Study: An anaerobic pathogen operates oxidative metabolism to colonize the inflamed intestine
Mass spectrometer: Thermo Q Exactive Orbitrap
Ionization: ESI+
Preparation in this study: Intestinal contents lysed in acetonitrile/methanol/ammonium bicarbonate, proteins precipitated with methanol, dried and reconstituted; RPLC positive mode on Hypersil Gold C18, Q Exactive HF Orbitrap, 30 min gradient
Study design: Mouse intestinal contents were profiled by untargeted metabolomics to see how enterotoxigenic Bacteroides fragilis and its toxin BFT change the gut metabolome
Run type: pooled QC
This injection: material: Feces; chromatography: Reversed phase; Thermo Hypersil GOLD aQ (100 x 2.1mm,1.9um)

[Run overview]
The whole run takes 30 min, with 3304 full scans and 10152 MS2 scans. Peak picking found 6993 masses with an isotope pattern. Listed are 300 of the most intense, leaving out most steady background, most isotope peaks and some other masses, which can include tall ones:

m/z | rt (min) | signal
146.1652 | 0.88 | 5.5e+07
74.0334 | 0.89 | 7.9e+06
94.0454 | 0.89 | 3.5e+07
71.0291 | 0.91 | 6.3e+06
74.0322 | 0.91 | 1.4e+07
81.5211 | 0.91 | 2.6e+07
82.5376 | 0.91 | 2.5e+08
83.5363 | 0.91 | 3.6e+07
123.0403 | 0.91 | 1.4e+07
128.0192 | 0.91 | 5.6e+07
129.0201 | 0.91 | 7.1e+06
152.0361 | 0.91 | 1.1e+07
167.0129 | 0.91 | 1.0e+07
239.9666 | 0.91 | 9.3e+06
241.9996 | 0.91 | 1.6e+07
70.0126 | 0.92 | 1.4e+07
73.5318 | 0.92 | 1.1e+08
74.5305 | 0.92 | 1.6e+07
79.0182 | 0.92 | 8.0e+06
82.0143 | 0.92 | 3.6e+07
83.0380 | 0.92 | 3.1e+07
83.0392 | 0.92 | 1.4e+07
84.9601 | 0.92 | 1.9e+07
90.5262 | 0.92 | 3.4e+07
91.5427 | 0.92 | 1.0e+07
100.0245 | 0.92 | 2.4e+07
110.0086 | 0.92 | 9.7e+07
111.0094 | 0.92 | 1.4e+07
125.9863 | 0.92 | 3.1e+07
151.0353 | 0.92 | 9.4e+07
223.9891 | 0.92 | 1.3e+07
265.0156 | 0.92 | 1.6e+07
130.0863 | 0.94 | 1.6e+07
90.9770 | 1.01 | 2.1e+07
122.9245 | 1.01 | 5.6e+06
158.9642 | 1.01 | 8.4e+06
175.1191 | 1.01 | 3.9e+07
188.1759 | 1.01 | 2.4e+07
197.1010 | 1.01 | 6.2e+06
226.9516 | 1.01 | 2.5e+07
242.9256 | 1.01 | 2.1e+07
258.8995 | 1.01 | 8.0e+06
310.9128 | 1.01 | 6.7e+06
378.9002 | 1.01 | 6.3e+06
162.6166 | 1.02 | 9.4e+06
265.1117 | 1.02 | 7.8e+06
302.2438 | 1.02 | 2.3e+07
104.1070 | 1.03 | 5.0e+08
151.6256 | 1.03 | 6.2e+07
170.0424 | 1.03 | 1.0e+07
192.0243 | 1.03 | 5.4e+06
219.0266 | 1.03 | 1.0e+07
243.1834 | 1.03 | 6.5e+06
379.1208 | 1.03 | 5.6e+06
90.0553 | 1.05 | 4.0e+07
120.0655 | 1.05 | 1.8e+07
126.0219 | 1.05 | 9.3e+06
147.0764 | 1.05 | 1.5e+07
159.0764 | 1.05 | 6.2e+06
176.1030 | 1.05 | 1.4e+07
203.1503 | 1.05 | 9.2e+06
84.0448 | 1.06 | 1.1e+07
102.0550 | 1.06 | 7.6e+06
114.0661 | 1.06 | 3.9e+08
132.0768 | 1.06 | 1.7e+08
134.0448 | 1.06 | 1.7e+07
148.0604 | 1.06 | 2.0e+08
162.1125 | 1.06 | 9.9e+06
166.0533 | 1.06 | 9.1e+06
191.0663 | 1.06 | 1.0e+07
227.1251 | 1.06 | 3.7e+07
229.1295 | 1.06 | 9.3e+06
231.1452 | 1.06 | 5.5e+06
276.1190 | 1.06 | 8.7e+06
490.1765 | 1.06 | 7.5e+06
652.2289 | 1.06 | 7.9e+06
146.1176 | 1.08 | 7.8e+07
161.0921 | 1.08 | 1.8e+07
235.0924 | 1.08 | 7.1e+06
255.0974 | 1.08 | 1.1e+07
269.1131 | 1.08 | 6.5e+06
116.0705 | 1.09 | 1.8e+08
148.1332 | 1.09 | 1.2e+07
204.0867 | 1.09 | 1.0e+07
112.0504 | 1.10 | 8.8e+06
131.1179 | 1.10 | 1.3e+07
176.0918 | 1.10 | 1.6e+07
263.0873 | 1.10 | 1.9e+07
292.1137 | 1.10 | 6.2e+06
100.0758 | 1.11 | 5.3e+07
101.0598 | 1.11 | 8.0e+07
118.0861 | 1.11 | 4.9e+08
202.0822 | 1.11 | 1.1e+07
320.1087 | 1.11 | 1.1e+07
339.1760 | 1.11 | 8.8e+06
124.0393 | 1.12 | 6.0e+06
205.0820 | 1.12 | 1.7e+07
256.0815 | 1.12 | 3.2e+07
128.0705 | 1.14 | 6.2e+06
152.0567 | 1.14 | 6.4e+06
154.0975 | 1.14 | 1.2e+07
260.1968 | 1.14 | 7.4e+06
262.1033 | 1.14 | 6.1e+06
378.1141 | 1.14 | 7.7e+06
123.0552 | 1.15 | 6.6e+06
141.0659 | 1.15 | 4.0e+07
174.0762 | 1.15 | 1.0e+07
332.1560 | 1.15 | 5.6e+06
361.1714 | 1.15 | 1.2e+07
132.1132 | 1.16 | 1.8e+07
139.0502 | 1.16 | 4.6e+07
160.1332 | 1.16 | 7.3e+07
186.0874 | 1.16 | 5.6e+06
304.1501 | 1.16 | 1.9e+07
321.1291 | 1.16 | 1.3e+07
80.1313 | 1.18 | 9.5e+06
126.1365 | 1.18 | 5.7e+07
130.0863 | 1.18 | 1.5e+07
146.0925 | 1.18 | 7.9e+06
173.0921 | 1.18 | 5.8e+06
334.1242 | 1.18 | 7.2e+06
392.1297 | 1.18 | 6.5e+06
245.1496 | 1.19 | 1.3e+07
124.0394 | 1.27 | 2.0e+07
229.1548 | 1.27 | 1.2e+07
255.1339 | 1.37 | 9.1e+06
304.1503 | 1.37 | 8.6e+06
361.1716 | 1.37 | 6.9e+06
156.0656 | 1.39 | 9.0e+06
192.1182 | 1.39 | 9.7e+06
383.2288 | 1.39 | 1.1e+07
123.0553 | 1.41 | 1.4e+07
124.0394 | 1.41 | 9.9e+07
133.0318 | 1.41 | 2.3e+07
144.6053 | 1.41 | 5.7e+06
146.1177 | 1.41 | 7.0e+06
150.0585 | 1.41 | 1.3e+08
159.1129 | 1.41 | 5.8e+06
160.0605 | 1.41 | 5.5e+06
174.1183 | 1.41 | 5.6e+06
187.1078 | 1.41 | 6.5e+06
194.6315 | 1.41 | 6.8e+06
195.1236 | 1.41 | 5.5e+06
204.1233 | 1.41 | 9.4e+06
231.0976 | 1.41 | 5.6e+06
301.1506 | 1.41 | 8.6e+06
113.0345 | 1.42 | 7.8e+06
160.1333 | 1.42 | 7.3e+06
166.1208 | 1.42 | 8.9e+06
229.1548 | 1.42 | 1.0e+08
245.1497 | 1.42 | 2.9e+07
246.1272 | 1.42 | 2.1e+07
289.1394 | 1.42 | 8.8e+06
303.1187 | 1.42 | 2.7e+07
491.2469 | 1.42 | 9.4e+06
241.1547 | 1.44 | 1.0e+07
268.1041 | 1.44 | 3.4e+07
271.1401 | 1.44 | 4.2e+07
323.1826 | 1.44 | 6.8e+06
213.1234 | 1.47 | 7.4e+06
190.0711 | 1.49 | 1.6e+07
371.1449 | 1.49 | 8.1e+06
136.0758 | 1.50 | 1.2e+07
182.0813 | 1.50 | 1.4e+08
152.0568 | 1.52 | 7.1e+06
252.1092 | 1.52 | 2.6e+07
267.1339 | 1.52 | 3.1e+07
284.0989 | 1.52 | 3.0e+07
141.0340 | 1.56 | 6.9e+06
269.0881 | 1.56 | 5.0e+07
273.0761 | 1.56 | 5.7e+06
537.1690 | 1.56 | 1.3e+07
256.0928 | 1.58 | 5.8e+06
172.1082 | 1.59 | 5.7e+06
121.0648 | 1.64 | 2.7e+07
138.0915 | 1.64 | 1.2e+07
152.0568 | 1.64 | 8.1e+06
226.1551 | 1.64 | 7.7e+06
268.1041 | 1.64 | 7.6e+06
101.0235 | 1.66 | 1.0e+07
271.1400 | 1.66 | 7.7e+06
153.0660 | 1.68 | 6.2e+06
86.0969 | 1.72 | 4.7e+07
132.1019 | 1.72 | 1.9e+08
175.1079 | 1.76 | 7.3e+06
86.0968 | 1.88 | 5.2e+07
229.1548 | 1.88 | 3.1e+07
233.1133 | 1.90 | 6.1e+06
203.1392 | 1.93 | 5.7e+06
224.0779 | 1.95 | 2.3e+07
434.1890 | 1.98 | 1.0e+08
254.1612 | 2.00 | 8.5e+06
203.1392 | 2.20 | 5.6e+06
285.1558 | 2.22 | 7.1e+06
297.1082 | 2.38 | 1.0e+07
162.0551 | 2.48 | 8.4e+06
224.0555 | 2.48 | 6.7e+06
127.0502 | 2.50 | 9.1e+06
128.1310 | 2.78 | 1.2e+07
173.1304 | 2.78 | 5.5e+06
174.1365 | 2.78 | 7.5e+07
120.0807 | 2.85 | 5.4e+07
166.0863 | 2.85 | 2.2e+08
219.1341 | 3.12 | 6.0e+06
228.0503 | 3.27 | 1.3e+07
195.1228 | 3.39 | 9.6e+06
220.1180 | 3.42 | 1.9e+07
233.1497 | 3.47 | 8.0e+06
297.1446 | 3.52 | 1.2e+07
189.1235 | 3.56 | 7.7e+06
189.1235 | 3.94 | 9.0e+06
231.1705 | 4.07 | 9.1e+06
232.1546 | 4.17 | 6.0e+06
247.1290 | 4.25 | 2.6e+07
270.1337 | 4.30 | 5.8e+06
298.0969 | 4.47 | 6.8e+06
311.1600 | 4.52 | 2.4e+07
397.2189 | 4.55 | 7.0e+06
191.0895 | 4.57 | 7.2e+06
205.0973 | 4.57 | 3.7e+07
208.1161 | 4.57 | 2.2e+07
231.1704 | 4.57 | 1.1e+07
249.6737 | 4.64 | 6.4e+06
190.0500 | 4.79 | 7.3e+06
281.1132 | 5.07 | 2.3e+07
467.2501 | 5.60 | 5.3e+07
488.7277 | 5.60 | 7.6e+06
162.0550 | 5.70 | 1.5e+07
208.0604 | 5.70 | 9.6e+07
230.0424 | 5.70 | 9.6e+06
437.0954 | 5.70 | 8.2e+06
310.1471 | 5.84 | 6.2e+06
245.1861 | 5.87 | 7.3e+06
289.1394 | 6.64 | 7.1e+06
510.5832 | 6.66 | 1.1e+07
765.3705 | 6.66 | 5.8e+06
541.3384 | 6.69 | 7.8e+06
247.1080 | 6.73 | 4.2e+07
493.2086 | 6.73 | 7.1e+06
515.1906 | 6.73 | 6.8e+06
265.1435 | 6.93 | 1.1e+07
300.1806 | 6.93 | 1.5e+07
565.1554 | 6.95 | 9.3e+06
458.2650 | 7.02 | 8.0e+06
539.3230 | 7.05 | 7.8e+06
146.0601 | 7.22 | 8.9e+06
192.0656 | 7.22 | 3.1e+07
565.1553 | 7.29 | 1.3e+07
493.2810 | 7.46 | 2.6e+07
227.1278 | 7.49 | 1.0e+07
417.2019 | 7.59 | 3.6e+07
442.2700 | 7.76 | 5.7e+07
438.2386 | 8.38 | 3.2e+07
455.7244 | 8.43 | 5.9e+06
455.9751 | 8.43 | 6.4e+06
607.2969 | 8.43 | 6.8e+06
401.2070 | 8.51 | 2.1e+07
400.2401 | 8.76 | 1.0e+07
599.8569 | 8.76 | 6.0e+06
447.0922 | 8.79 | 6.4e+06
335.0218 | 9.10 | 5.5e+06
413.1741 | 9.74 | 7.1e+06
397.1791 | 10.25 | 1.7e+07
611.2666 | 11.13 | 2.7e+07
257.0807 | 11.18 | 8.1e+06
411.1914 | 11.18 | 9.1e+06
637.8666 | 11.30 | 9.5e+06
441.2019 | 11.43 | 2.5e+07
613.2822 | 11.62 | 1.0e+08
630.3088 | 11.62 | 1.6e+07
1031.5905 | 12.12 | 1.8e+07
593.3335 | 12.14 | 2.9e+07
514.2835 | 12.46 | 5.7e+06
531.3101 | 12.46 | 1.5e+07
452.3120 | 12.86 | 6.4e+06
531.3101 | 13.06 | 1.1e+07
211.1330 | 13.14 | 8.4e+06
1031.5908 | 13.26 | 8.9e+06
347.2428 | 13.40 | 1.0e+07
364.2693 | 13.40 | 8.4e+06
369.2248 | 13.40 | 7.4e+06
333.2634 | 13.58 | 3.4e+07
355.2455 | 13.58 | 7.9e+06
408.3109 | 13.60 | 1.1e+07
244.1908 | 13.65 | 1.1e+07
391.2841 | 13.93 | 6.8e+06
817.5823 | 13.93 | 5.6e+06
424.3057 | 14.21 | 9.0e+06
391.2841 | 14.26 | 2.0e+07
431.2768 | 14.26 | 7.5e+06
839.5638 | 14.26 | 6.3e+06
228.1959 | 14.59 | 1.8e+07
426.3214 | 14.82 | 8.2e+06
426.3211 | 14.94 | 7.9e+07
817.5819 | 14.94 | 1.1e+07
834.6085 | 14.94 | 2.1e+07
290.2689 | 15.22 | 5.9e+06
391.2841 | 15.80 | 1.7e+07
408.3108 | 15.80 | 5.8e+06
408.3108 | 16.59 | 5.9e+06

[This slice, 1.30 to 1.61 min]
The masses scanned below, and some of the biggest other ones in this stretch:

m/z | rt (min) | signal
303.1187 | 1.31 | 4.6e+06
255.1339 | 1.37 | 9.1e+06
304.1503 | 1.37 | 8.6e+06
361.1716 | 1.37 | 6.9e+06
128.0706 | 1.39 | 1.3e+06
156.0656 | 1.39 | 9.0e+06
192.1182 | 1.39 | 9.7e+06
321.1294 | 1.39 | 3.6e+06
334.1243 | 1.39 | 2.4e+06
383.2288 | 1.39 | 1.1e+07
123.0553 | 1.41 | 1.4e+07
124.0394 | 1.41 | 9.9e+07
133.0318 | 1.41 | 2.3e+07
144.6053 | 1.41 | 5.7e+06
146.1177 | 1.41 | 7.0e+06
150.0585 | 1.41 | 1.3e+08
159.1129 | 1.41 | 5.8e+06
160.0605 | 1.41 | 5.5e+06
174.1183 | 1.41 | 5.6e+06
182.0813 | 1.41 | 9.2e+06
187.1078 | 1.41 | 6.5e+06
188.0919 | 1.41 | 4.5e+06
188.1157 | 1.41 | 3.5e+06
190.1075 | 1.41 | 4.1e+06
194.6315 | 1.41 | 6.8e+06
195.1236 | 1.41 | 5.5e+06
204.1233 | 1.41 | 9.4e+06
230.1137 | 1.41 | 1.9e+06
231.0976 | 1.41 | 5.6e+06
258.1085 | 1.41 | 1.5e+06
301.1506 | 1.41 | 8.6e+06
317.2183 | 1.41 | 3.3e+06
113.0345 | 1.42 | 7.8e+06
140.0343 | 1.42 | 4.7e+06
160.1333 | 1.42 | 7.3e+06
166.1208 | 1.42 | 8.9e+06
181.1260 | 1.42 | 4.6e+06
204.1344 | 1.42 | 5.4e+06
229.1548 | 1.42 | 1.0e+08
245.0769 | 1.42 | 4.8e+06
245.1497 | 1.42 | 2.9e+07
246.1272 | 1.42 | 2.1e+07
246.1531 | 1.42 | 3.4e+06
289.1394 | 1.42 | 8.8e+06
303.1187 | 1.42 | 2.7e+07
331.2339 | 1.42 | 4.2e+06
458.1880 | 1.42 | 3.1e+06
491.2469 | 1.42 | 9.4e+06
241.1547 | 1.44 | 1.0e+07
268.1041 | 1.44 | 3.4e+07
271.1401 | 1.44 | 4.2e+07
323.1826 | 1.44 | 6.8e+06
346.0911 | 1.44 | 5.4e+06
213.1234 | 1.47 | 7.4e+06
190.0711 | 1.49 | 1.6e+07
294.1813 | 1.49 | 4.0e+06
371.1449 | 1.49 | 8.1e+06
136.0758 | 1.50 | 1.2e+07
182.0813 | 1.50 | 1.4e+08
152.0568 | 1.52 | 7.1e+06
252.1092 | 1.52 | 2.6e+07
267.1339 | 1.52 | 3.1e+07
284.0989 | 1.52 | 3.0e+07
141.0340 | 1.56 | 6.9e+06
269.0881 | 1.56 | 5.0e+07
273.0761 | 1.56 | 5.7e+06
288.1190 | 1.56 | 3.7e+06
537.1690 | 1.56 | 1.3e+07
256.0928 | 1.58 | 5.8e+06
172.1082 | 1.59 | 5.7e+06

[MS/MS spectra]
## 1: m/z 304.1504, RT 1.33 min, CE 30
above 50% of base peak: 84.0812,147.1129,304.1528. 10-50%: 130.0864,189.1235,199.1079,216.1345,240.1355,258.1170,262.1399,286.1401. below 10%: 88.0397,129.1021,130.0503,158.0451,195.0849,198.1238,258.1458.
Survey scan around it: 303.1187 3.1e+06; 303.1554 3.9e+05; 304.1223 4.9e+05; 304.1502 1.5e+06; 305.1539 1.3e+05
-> Precursor loses H2O to 286.1401, C2H2O to 262.1399, CH2O2 + H2O to 240.1355. Low-mass fragments fit 147.1129 C6H15N2O2+, 130.0864 C6H12NO2+, 130.0503 C5H8NO3+, 88.0397 C3H6NO2+, 84.0812 C5H10N+.

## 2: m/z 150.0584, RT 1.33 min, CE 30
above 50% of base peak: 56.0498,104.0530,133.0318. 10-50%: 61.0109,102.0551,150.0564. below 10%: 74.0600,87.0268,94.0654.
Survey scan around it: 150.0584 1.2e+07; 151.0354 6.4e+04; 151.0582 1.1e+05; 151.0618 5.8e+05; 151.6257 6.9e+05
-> [M+H]+ of Methionine (C5H11NO2S); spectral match. CSCCC(N)C(=O)O. Class: Organic acids and derivatives > Carboxylic acids and derivatives.
Assigned peaks: 133.0318 C5H9O2S+ (NH3 lost); 104.0530 C4H10NS+ (CH2O2 lost); 102.0551 C4H8NO2+ (CH4S lost); 87.0268 C4H7S+ (CH5NO2 lost); 74.0600 C3H8NO+ (C2H4OS lost); 61.0109 C2H5S+ (C3H7NO2 lost); 56.0498 C3H6N+ (C2H6O2S lost)

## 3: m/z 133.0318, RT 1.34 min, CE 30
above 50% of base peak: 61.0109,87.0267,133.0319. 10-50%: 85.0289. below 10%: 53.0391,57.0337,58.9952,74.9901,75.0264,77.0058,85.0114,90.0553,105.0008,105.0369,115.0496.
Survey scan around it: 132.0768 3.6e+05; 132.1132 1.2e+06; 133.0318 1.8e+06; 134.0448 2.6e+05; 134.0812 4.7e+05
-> Appears at about the same time as scan 2, and together they fit one molecule, C5H11NO2S, as [M+H]+ there and [M+H-NH3]+ here. That would make the ion C5H9O2S+.
Assigned peaks: 133.0319 C5H9O2S+ (precursor); 105.0369 C4H9OS+ (CO lost); 105.0008 C3H5O2S+ (C2H4 lost); 87.0267 C4H7S+ (CH2O2 lost); 85.0289 C4H5O2+ (CH4S lost); 85.0114 C4H5S+ (CH4O2 lost); 75.0264 C3H7S+ (C2H2O2 lost); 74.9901 C2H3OS+ (C3H6O lost); 61.0109 C2H5S+ (C3H4O2 lost); 58.9952 C2H3S+ (C3H6O2 lost); 57.0337 C3H5O+ (C2H4OS lost)

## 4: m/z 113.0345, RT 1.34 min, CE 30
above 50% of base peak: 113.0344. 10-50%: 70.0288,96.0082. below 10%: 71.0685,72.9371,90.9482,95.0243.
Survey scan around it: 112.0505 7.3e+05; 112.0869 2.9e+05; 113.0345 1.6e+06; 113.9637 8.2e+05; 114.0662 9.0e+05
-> Putatively Uracil (C4H4N2O2, [M+H]+): O=c1cc[nH]c(=O)[nH]1. (Diazines).
Assigned peaks: 113.0344 C4H5N2O2+ (precursor); 96.0082 C4H2NO2+ (NH3 lost); 95.0243 C4H3N2O+ (H2O lost); 70.0288 C3H4NO+ (HNCO lost)

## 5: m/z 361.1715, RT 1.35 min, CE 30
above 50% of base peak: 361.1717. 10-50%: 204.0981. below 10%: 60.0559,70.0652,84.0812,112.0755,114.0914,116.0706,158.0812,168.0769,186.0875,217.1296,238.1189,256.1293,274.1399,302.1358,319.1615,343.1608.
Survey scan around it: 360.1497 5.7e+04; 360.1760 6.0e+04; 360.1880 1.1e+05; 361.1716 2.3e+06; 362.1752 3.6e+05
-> Likely formula C14H24N4O7 ([M+H]+, ion C14H25N4O7+). (p = 0.81). Likely class: Carboxylic acids and derivatives.
Possible structures for C14H24N4O7 [M+H]+ (probability): CC(=O)NC(CCCN=C1NC(=O)C(CC(O)C(O)CO)N1)C(=O)O (in silico) 0.13; CC(=O)NC(CCCN=C1NC(C)(O)C(O)C(C)(C(=O)O)N1)C(=O)O 0.07; not listed 0.80
Assigned peaks: 361.1717 C14H25N4O7+ (precursor); 343.1608 C14H23N4O6+ (H2O lost); 319.1615 C12H23N4O6+ (C2H2O lost); 302.1358 C12H20N3O6+ (C2H5NO lost); 274.1399 C11H20N3O5+ (C3H5NO2 lost); 256.1293 C11H18N3O4+ (C3H7NO3 lost); 238.1189 C11H16N3O3+ (C3H9NO4 lost); 217.1296 C8H17N4O3+ (C6H8O4 lost); 204.0981 C7H14N3O4+ (C7H11NO3 lost); 186.0875 C7H12N3O3+ (C7H13NO4 lost); 168.0769 C7H10N3O2+ (C7H15NO5 lost); 158.0812 C7H12NO3+; 116.0706 C5H10NO2+; 114.0914 C6H12NO+; 112.0755 C6H10NO+; 84.0812 C5H10N+; 70.0652 C4H8N+

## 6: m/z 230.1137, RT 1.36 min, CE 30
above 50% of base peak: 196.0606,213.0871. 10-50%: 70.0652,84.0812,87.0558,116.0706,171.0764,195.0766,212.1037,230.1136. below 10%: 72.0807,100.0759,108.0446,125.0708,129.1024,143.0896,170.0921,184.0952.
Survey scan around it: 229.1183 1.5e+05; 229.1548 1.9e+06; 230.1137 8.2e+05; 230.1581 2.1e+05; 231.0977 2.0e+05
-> Ion formula C9H16N3O4+; adduct and structure open. (p = 1.00). Likely class: Carboxylic acids and derivatives.
Assigned peaks: 230.1136 C9H16N3O4+ (precursor); 213.0871 C9H13N2O4+ (NH3 lost); 212.1037 C9H14N3O3+ (H2O lost); 195.0766 C9H11N2O3+ (H2O + NH3 lost); 171.0764 C7H11N2O3+ (C2H5NO lost); 170.0921 C7H12N3O2+ (C2H4O2 lost); 129.1024 C6H13N2O+ (C3H3NO3 lost); 125.0708 C6H9N2O+ (C3H7NO3 lost); 116.0706 C5H10NO2+ (C4H6N2O2 lost); 108.0446 C6H6NO+ (C3H10N2O3 lost); 100.0759 C5H10NO+ (C4H6N2O3 lost); 87.0558 C3H7N2O+ (C6H9NO3 lost); 84.0812 C5H10N+ (C4H6N2O4 lost); 72.0807 C4H10N+ (C5H6N2O4 lost); 70.0652 C4H8N+ (C5H8N2O4 lost)

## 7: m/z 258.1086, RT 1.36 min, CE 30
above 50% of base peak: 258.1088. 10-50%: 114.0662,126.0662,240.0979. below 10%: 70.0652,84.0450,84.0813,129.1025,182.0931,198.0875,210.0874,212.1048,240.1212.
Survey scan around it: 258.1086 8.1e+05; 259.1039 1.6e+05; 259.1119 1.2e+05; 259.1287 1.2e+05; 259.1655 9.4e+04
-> Ion formula C10H16N3O5+; adduct and structure open. (p = 0.97).
Assigned peaks: 258.1088 C10H16N3O5+ (precursor); 240.0979 C10H14N3O4+ (H2O lost); 210.0874 C9H12N3O3+ (CH4O2 lost); 198.0875 C8H12N3O3+ (C2H4O2 lost); 182.0931 C8H12N3O2+ (C2H4O3 lost); 126.0662 C5H8N3O+ (C5H8O4 lost); 114.0662 C4H8N3O+ (C6H8O4 lost); 84.0813 C5H10N+ (C5H6N2O5 lost); 84.0450 C4H6NO+ (C6H10N2O4 lost); 70.0652 C4H8N+ (C6H8N2O5 lost)

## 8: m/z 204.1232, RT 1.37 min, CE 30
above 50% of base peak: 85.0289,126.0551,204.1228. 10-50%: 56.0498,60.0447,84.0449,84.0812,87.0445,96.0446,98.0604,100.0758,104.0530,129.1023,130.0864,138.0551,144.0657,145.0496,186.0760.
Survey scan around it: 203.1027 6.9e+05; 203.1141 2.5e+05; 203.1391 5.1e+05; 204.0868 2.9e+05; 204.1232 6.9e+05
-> Ion formula C9H18NO4+; adduct and structure open. (p = 1.00).
Assigned peaks: 204.1228 C9H18NO4+ (precursor); 145.0496 C6H9O4+ (C3H9N lost); 144.0657 C6H10NO3+ (C3H8O lost); 138.0551 C7H8NO2+; 130.0864 C6H12NO2+ (C3H6O2 lost); 126.0551 C6H8NO2+; 100.0758 C5H10NO+ (C4H8O3 lost); 98.0604 C5H8NO+ (C4H10O3 lost); 96.0446 C5H6NO+; 87.0445 C4H7O2+ (C5H11NO2 lost); 85.0289 C4H5O2+ (C5H13NO2 lost); 84.0812 C5H10N+ (C4H8O4 lost); 84.0449 C4H6NO+ (C5H12O3 lost); 60.0447 C2H6NO+ (C7H12O3 lost); 56.0498 C3H6N+ (C6H12O4 lost)

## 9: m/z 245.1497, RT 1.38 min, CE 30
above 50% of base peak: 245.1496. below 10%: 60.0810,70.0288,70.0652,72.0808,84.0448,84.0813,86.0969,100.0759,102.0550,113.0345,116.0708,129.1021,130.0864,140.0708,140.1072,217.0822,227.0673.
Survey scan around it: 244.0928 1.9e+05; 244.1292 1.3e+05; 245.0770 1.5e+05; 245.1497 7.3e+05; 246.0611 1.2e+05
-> Ion formula C11H21N2O4+; adduct and structure open. (p = 0.99). Likely class: Carboxylic acids and derivatives.
Assigned peaks: 245.1496 C11H21N2O4+ (precursor); 140.1072 C8H14NO+ (C3H7NO3 lost); 140.0708 C7H10NO2+ (C4H11NO2 lost); 130.0864 C6H12NO2+ (C5H9NO2 lost); 129.1021 C6H13N2O+ (C5H8O3 lost); 116.0708 C5H10NO2+ (C6H11NO2 lost); 113.0345 C4H5N2O2+ (C7H16O2 lost); 102.0550 C4H8NO2+ (C7H13NO2 lost); 100.0759 C5H10NO+ (C6H11NO3 lost); 86.0969 C5H12N+ (C6H9NO4 lost); 84.0813 C5H10N+ (C6H11NO4 lost); 84.0448 C4H6NO+ (C7H15NO3 lost); 72.0808 C4H10N+ (C7H11NO4 lost); 70.0652 C4H8N+ (C7H13NO4 lost); 70.0288 C3H4NO+ (C8H17NO3 lost); 60.0810 C3H10N+ (C8H11NO4 lost)

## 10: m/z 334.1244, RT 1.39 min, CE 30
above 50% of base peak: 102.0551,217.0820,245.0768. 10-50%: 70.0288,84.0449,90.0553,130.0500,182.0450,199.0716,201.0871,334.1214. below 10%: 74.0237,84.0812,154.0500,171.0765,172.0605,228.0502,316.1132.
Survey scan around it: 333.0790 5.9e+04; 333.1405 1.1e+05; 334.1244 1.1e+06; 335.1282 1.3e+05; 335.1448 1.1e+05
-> [M+H]+ of C12H19N3O8; a weak lead is Asp-Glu-Ala, CC(NC(=O)C(CCC(=O)O)NC(=O)C(N)CC(=O)O)C(=O)O or something close to it. (p = 0.51).
Assigned peaks: 334.1214 C12H20N3O8+ (precursor); 316.1132 C12H18N3O7+ (H2O lost); 245.0768 C9H13N2O6+ (C3H7NO2 lost); 228.0502 C9H10NO6+ (C3H10N2O2 lost); 217.0820 C8H13N2O5+ (C4H7NO3 lost); 201.0871 C8H13N2O4+ (C4H7NO4 lost); 199.0716 C8H11N2O4+ (C4H9NO4 lost); 182.0450 C8H8NO4+ (C4H12N2O4 lost); 172.0605 C7H10NO4+ (C5H10N2O4 lost); 171.0765 C7H11N2O3+ (C5H9NO5 lost); 154.0500 C7H8NO3+ (C5H12N2O5 lost); 130.0500 C5H8NO3+; 102.0551 C4H8NO2+; 90.0553 C3H8NO2+; 84.0812 C5H10N+; 84.0449 C4H6NO+; 74.0237 C2H4NO2+; 70.0288 C3H4NO+

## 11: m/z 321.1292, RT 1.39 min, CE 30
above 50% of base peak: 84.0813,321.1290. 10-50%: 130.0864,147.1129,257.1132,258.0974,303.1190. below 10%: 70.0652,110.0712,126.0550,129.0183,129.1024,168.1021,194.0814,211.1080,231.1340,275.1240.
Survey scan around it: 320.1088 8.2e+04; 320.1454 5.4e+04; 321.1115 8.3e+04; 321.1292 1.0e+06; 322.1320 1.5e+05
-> Likely formula C12H20N2O8 ([M+H]+, ion C12H21N2O8+). (p = 0.99). Likely class: Carboxylic acids and derivatives.
Possible structures for C12H20N2O8 [M+H]+ (probability): NC(CCCCNC(=O)C(O)(CC(=O)O)CC(=O)O)C(=O)O 0.16; NCCCCC(NC(=O)C(O)(CC(=O)O)CC(=O)O)C(=O)O (in silico) 0.03; NCCCCC(N)C(=O)OC(=O)CC(O)(CC(=O)O)C(=O)O 0.03; NC(CCCCNC(=O)CC(O)(CC(=O)O)C(=O)O)C(=O)O (in silico) 0.03; not listed 0.75
Assigned peaks: 321.1290 C12H21N2O8+ (precursor); 303.1190 C12H19N2O7+ (H2O lost); 275.1240 C11H19N2O6+ (CH2O2 lost); 258.0974 C11H16NO6+ (CH5NO2 lost); 257.1132 C11H17N2O5+ (CH2O2 + H2O lost); 211.1080 C10H15N2O3+ (C2H6O5 lost); 194.0814 C10H12NO3+; 168.1021 C9H14NO2+ (C3H7NO6 lost); 147.1129 C6H15N2O2+ (C6H6O6 lost); 130.0864 C6H12NO2+ (C6H9NO6 lost); 84.0813 C5H10N+

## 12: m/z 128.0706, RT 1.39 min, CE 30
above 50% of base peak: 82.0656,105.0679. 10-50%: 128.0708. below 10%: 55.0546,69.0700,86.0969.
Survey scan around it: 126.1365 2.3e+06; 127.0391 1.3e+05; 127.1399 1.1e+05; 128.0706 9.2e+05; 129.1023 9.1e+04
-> Likely formula C6H9NO2 ([M+H]+, ion C6H10NO2+). Much of the strong signal is not assigned to this ion.

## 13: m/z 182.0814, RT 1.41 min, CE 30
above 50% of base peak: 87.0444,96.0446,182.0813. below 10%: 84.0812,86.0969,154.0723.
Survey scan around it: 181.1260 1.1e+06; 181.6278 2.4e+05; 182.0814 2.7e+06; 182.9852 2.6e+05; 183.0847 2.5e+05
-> Ion formula C9H12NO3+; adduct and structure open. (p = 0.98).
Possible structures for C9H11NO3 [M+H]+ (probability): 4-(4-oxo-1-pyridinyl)butanoic acid, O=C(O)CCCn1ccc(=O)cc1 0.37; O=C([O-])CCC[n+]1cccc(O)c1 (in silico) 0.03; not listed 0.60
Assigned peaks: 182.0813 C9H12NO3+ (precursor); 96.0446 C5H6NO+ (C4H6O2 lost); 87.0444 C4H7O2+ (C5H5NO lost); 84.0812 C5H10N+ (C4H2O3 lost)

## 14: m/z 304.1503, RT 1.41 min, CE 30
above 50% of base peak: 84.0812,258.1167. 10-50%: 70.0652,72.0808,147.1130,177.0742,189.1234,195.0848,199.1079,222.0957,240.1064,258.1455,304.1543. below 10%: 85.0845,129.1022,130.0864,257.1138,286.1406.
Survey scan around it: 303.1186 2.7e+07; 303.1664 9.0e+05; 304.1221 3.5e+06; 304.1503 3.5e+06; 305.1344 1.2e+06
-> Best ion formula, uncertain: C12H22N3O6+. (p = 0.87) Likely class: Carboxylic acids and derivatives. The spectrum may be mixed.
Assigned peaks: 286.1406 C12H20N3O5+ (H2O lost); 258.1455 C11H20N3O4+ (CH2O2 lost); 257.1138 C11H17N2O5+ (CH5NO lost); 199.1079 C9H15N2O3+ (C3H7NO3 lost); 189.1234 C8H17N2O3+ (C4H5NO3 lost); 147.1130 C6H15N2O2+ (C6H7NO4 lost); 130.0864 C6H12NO2+ (C6H10N2O4 lost); 129.1022 C6H13N2O+ (C6H9NO5 lost); 84.0812 C5H10N+; 72.0808 C4H10N+; 70.0652 C4H8N+

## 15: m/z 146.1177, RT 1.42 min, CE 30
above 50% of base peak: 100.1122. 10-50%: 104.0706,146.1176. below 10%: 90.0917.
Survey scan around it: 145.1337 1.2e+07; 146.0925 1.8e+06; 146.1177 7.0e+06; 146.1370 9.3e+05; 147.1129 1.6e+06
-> Ion formula C7H16NO2+; adduct and structure open. (p = 1.00). Likely class: Carboxylic acids and derivatives.
Assigned peaks: 146.1176 C7H16NO2+ (precursor); 104.0706 C4H10NO2+ (C3H6 lost); 100.1122 C6H14N+ (CH2O2 lost); 90.0917 C4H12NO+ (C3H4O lost)

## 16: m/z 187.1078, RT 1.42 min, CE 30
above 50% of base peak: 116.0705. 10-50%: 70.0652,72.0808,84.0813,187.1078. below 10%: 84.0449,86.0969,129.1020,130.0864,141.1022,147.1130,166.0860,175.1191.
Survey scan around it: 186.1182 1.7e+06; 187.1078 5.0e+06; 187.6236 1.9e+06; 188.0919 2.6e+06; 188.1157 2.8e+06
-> [M+H]+ of C8H14N2O3; probably Alanyl-proline, CC(N)C(=O)N1CCCC1C(=O)O or a near isomer. (p = 0.75). Likely class: Carboxylic acids and derivatives.
Assigned peaks: 187.1078 C8H15N2O3+ (precursor); 141.1022 C7H13N2O+ (CH2O2 lost); 130.0864 C6H12NO2+ (C2H3NO lost); 116.0705 C5H10NO2+ (C3H5NO lost); 86.0969 C5H12N+ (C3H3NO3 lost); 84.0813 C5H10N+ (C3H5NO3 lost); 84.0449 C4H6NO+ (C4H9NO2 lost); 72.0808 C4H10N+ (C4H5NO3 lost); 70.0652 C4H8N+ (C4H7NO3 lost)

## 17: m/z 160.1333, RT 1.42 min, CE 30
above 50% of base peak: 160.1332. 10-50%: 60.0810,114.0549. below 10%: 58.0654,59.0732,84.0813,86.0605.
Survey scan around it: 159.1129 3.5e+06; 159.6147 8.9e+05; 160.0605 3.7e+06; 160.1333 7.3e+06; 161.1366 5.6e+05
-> Best ion formula, uncertain: C8H18NO2+.

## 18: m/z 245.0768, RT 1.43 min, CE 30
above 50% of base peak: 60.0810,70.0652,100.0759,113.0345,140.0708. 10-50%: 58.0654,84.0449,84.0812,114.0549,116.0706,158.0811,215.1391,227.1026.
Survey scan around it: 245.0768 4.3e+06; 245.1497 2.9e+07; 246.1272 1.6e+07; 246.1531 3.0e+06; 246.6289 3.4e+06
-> Likely formula C9H12N2O6 ([M+H]+, ion C9H13N2O6+). (p = 0.75) The spectrum may be mixed.
Assigned peaks: 158.0811 C7H12NO3+ (C2HNO3 lost); 140.0708 C7H10NO2+ (C2H3NO4 lost); 116.0706 C5H10NO2+ (C4H3NO4 lost); 114.0549 C5H8NO2+ (C4H5NO4 lost); 113.0345 C4H5N2O2+ (C5H8O4 lost); 100.0759 C5H10NO+ (C4H3NO5 lost); 84.0812 C5H10N+ (C4H3NO6 lost); 84.0449 C4H6NO+ (C5H7NO5 lost); 70.0652 C4H8N+ (C5H5NO6 lost); 60.0810 C3H10N+ (C6H3NO6 lost); 58.0654 C3H8N+ (C6H5NO6 lost)

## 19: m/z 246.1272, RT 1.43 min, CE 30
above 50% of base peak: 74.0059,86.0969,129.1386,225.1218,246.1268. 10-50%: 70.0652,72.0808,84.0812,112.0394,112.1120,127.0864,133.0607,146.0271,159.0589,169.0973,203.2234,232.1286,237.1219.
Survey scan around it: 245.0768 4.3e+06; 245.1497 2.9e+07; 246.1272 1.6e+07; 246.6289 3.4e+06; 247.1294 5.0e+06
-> Likely multiply charged ion. This ion alone may not settle the call. (p = 0.90)

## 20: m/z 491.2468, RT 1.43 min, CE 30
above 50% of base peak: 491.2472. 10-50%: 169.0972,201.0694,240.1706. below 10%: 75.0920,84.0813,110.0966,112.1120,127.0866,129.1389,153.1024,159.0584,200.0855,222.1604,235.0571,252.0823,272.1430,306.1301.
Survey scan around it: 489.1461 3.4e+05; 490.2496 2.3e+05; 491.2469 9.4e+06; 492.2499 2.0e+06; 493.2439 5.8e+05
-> Low-mass fragments fit 169.0972 C8H13N2O2+, 153.1024 C8H13N2O+, 129.1389 C7H17N2+, 127.0866 C6H11N2O+, 112.1120 C7H14N+, 110.0966 C7H12N+, 84.0813 C5H10N+, 75.0920 C3H11N2+.

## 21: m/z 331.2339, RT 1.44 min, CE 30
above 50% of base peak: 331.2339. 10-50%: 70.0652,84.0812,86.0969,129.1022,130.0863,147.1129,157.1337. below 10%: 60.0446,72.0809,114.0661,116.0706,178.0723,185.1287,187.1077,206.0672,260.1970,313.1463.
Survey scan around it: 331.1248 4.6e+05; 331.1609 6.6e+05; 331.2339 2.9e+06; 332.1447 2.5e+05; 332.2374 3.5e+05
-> [M+H]+ of C15H30N4O4; a weak lead is alanylisoleucyllysine, CCC(C)C(NC(=O)C(C)N)C(=O)NC(CCCCN)C(=O)O or something close to it. (p = 0.51). Likely class: Polypeptides.
Possible structures for C15H30N4O4 [M+H]+ (probability): alanylisoleucyllysine, CCC(C)C(NC(=O)C(C)N)C(=O)NC(CCCCN)C(=O)O 0.08; alanylleucyllysine, CC(C)CC(NC(=O)C(C)N)C(=O)NC(CCCCN)C(=O)O 0.06; not listed 0.86
Assigned peaks: 331.2339 C15H31N4O4+ (precursor); 260.1970 C12H26N3O3+ (C3H5NO lost); 187.1077 C8H15N2O3+ (C7H16N2O lost); 185.1287 C9H17N2O2+ (C6H14N2O2 lost); 157.1337 C8H17N2O+ (C7H14N2O3 lost); 147.1129 C6H15N2O2+ (C9H16N2O2 lost); 130.0863 C6H12NO2+; 129.1022 C6H13N2O+; 116.0706 C5H10NO2+; 114.0661 C4H8N3O+; 86.0969 C5H12N+; 84.0812 C5H10N+; 72.0809 C4H10N+; 70.0652 C4H8N+; 60.0446 C2H6NO+

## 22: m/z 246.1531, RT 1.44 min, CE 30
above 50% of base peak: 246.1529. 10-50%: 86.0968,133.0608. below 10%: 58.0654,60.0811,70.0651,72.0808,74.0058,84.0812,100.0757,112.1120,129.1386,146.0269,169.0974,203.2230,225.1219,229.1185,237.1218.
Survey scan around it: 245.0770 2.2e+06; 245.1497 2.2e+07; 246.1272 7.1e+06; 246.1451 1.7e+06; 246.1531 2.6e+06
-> Ion formula C11H21N2O4+; adduct and structure open. (p = 0.93) Likely class: Carboxylic acids and derivatives. The selected precursor is its M+1 isotope peak. The spectrum may be mixed.

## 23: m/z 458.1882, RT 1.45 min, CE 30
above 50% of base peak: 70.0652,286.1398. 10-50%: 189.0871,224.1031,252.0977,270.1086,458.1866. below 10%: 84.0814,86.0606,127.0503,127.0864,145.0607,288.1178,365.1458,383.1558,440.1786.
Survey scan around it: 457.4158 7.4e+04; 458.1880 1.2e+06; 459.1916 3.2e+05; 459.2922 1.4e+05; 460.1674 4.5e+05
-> Low-mass fragments fit 86.0606 C4H8NO+, 70.0652 C4H8N+.

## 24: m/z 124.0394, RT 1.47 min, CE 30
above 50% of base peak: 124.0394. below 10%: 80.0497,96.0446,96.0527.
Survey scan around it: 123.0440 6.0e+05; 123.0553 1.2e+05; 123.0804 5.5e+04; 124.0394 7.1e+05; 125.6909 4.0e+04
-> Likely formula C6H5NO2 ([M+H]+, ion C6H6NO2+). (p = 0.85).
Possible structures for C6H5NO2 [M+H]+ (probability): nicotinic acid, O=C(O)c1cccnc1 0.24; Isonicotinic acid, O=C(O)c1ccncc1 0.24; not listed 0.52
Assigned peaks: 124.0394 C6H6NO2+ (precursor); 96.0446 C5H6NO+ (CO lost); 80.0497 C5H6N+ (CO2 lost)

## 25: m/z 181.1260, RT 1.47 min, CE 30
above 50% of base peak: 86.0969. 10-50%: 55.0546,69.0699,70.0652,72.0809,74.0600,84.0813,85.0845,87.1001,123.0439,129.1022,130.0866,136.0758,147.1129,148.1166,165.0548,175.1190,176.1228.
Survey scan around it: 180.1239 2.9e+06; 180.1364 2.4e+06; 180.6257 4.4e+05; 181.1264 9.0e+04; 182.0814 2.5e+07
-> Likely multiply charged ion. This ion alone may not settle the call. (p = 0.90) The spectrum may be mixed.

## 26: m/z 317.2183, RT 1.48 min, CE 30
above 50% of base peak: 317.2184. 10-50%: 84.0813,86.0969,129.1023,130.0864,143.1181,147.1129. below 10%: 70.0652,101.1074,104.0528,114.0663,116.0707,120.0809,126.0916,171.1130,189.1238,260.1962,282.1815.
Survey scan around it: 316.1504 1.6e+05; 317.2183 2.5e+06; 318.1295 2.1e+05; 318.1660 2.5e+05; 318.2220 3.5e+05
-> Likely formula C14H28N4O4 ([M+H]+, ion C14H29N4O4+). (p = 0.97). Likely class: Polypeptides.
Possible structures for C14H28N4O4 [M+H]+ (probability): leucylglycyllysine, CC(C)CC(N)C(=O)NCC(=O)NC(CCCCN)C(=O)O 0.09; isoleucylglycyllysine, CCC(C)C(N)C(=O)NCC(=O)NC(CCCCN)C(=O)O 0.07; glycylisoleucyllysine, CCC(C)C(NC(=O)CN)C(=O)NC(CCCCN)C(=O)O 0.04; not listed 0.80
Assigned peaks: 317.2184 C14H29N4O4+ (precursor); 282.1815 C14H24N3O3+ (H2O + NH3 lost); 260.1962 C12H26N3O3+ (C2H3NO lost); 189.1238 C8H17N2O3+ (C6H12N2O lost); 171.1130 C8H15N2O2+ (C6H14N2O2 lost); 147.1129 C6H15N2O2+ (C8H14N2O2 lost); 143.1181 C7H15N2O+ (C7H14N2O3 lost); 130.0864 C6H12NO2+ (C8H17N3O2 lost); 129.1023 C6H13N2O+ (C8H16N2O3 lost); 126.0916 C7H12NO+ (C7H17N3O3 lost); 120.0809 C8H10N+; 116.0707 C5H10NO2+; 114.0663 C4H8N3O+; 86.0969 C5H12N+; 84.0813 C5H10N+; 70.0652 C4H8N+

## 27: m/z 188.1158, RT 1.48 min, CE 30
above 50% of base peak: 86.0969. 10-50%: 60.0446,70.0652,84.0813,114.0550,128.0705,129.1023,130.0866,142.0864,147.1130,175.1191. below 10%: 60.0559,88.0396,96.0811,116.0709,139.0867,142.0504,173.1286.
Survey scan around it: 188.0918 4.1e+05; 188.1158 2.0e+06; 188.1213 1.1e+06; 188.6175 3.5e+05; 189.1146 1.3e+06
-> Likely multiply charged ion. This ion alone may not settle the call. (p = 0.90) The spectrum may be mixed.

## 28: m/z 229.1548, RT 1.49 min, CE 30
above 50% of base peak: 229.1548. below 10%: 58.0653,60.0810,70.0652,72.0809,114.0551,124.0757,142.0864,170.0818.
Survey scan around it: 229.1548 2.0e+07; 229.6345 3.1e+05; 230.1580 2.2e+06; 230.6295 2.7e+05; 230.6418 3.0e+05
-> Ion formula C11H21N2O3+; adduct and structure open. (p = 0.99). Likely class: Carboxylic acids and derivatives.
Assigned peaks: 229.1548 C11H21N2O3+ (precursor); 170.0818 C8H12NO3+ (C3H9N lost); 142.0864 C7H12NO2+ (C4H9NO lost); 124.0757 C7H10NO+ (C4H11NO2 lost); 114.0551 C5H8NO2+ (C6H13NO lost); 72.0809 C4H10N+ (C7H11NO3 lost); 70.0652 C4H8N+ (C7H13NO3 lost); 60.0810 C3H10N+ (C8H11NO3 lost); 58.0653 C3H8N+ (C8H13NO3 lost)

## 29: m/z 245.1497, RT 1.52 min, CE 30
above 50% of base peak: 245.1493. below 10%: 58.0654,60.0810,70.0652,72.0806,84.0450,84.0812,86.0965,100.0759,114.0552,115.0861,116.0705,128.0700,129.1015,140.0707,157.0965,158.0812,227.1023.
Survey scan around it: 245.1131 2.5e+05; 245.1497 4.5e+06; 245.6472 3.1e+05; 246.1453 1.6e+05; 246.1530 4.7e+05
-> Ion formula C11H21N2O4+; adduct and structure open. (p = 0.98). Likely class: Carboxylic acids and derivatives.
Assigned peaks: 245.1493 C11H21N2O4+ (precursor); 158.0812 C7H12NO3+ (C4H9NO lost); 157.0965 C7H13N2O2+ (C4H8O2 lost); 140.0707 C7H10NO2+ (C4H11NO2 lost); 129.1015 C6H13N2O+ (C5H8O3 lost); 128.0700 C6H10NO2+ (C5H11NO2 lost); 116.0705 C5H10NO2+ (C6H11NO2 lost); 115.0861 C5H11N2O+ (C6H10O3 lost); 114.0552 C5H8NO2+ (C6H13NO2 lost); 100.0759 C5H10NO+ (C6H11NO3 lost); 86.0965 C5H12N+ (C6H9NO4 lost); 84.0812 C5H10N+ (C6H11NO4 lost); 84.0450 C4H6NO+ (C7H15NO3 lost); 72.0806 C4H10N+ (C7H11NO4 lost); 70.0652 C4H8N+ (C7H13NO4 lost); 60.0810 C3H10N+ (C8H11NO4 lost); 58.0654 C3H8N+ (C8H13NO4 lost)

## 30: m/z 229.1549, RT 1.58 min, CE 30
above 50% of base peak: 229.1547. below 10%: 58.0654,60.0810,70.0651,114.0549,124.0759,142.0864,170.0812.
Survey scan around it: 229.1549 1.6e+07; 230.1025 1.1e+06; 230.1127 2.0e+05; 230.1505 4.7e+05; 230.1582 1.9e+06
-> [M]+ of C11H21N2O3, probably Tmap, CC(C(=O)N1CCCC1C(=O)[O-])[N+](C)(C)C. (p = 0.71). Likely class: Carboxylic acids and derivatives.
Possible structures for C11H20N2O3 [M]+ (probability): Tmap, CC(C(=O)N1CCCC1C(=O)[O-])[N+](C)(C)C 0.71; not listed 0.29
Assigned peaks: 229.1547 C11H21N2O3+ (precursor); 170.0812 C8H12NO3+ (C3H9N lost); 142.0864 C7H12NO2+ (C4H9NO lost); 124.0759 C7H10NO+ (C4H11NO2 lost); 114.0549 C5H8NO2+ (C6H13NO lost); 70.0651 C4H8N+ pyrrolinium (proline/pyrrolidine immonium); 60.0810 C3H10N+ protonated trimethylamine; 58.0654 C3H8N+ (C8H13NO3 lost)

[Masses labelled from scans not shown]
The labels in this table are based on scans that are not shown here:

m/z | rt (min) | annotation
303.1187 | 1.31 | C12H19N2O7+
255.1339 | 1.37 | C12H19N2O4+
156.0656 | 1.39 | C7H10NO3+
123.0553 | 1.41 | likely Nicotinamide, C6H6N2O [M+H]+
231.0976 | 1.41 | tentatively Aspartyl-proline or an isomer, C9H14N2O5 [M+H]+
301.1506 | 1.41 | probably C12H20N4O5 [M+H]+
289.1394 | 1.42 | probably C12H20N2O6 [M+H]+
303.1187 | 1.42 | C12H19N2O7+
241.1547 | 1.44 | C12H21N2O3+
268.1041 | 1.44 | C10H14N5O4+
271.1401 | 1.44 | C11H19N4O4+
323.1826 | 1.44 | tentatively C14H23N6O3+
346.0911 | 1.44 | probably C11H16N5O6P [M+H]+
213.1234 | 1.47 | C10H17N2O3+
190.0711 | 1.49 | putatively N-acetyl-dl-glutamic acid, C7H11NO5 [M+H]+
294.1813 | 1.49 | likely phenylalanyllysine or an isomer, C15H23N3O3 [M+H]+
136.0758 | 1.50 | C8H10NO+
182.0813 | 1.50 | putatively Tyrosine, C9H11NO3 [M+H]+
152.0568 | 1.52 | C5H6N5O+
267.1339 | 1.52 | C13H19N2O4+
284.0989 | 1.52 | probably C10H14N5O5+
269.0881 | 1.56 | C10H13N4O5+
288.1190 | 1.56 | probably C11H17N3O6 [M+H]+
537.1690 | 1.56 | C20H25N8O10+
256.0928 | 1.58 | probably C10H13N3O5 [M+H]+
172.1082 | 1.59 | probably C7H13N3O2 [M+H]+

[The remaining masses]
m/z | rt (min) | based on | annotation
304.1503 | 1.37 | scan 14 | tentatively C12H22N3O6+ (the spectrum may be mixed)
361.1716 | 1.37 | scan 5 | probably C14H24N4O7 [M+H]+
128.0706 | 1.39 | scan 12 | probably C6H9NO2 [M+H]+ (the spectrum may be mixed)
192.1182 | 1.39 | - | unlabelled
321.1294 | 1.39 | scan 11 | probably C12H20N2O8 [M+H]+
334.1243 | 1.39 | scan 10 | tentatively Asp-Glu-Ala or an isomer, C12H19N3O8 [M+H]+
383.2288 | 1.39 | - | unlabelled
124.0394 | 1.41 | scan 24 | probably C6H5NO2 [M+H]+
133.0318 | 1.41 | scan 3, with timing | probably [M+H-NH3]+ of the molecule that gives 150.0585 (putatively Methionine)
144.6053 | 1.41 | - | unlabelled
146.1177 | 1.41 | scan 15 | C7H16NO2+
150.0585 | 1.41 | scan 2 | putatively Methionine, C5H11NO2S [M+H]+
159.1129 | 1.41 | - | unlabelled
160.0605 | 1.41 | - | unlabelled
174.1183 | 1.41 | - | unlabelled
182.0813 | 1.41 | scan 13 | C9H12NO3+
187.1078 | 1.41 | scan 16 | likely Alanyl-proline or an isomer, C8H14N2O3 [M+H]+
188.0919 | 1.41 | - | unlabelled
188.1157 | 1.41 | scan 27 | probably a multiply charged ion
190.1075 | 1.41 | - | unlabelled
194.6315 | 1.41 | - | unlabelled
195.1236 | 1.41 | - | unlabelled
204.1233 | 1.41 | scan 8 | C9H18NO4+
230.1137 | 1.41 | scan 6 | C9H16N3O4+
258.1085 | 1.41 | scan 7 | C10H16N3O5+
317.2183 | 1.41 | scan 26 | probably C14H28N4O4 [M+H]+
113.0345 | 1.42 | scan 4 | putatively Uracil, C4H4N2O2 [M+H]+
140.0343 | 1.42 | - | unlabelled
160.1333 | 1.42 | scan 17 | tentatively C8H18NO2+
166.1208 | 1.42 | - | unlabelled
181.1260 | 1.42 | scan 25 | probably a multiply charged ion
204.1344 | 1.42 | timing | probably [M+NH4]+ of the molecule that gives 187.1078 (likely Alanyl-proline or an isomer)
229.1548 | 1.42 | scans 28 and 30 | likely Tmap, C11H21N2O3 [M]+
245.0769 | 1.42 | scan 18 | probably C9H12N2O6 [M+H]+ (the spectrum may be mixed)
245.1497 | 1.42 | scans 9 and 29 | C11H21N2O4+
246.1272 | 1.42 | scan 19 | probably a multiply charged ion
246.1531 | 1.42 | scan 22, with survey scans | probably an isotope peak of 245.1497
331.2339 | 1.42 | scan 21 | tentatively alanylisoleucyllysine or an isomer, C15H30N4O4 [M+H]+
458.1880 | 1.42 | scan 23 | unlabelled
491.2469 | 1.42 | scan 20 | unlabelled
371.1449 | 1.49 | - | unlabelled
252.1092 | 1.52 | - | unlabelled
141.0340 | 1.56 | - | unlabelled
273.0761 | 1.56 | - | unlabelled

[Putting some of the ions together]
- At 1.41 min, 2 masses probably come from one molecule, putatively Methionine (C5H11NO2S): 150.0585 [M+H]+ and 133.0318 [M+H-NH3]+.
- At 1.41 min, 2 masses probably come from one molecule, likely Alanyl-proline or an isomer (C8H14N2O3): 187.1078 [M+H]+ and 204.1344 [M+NH4]+.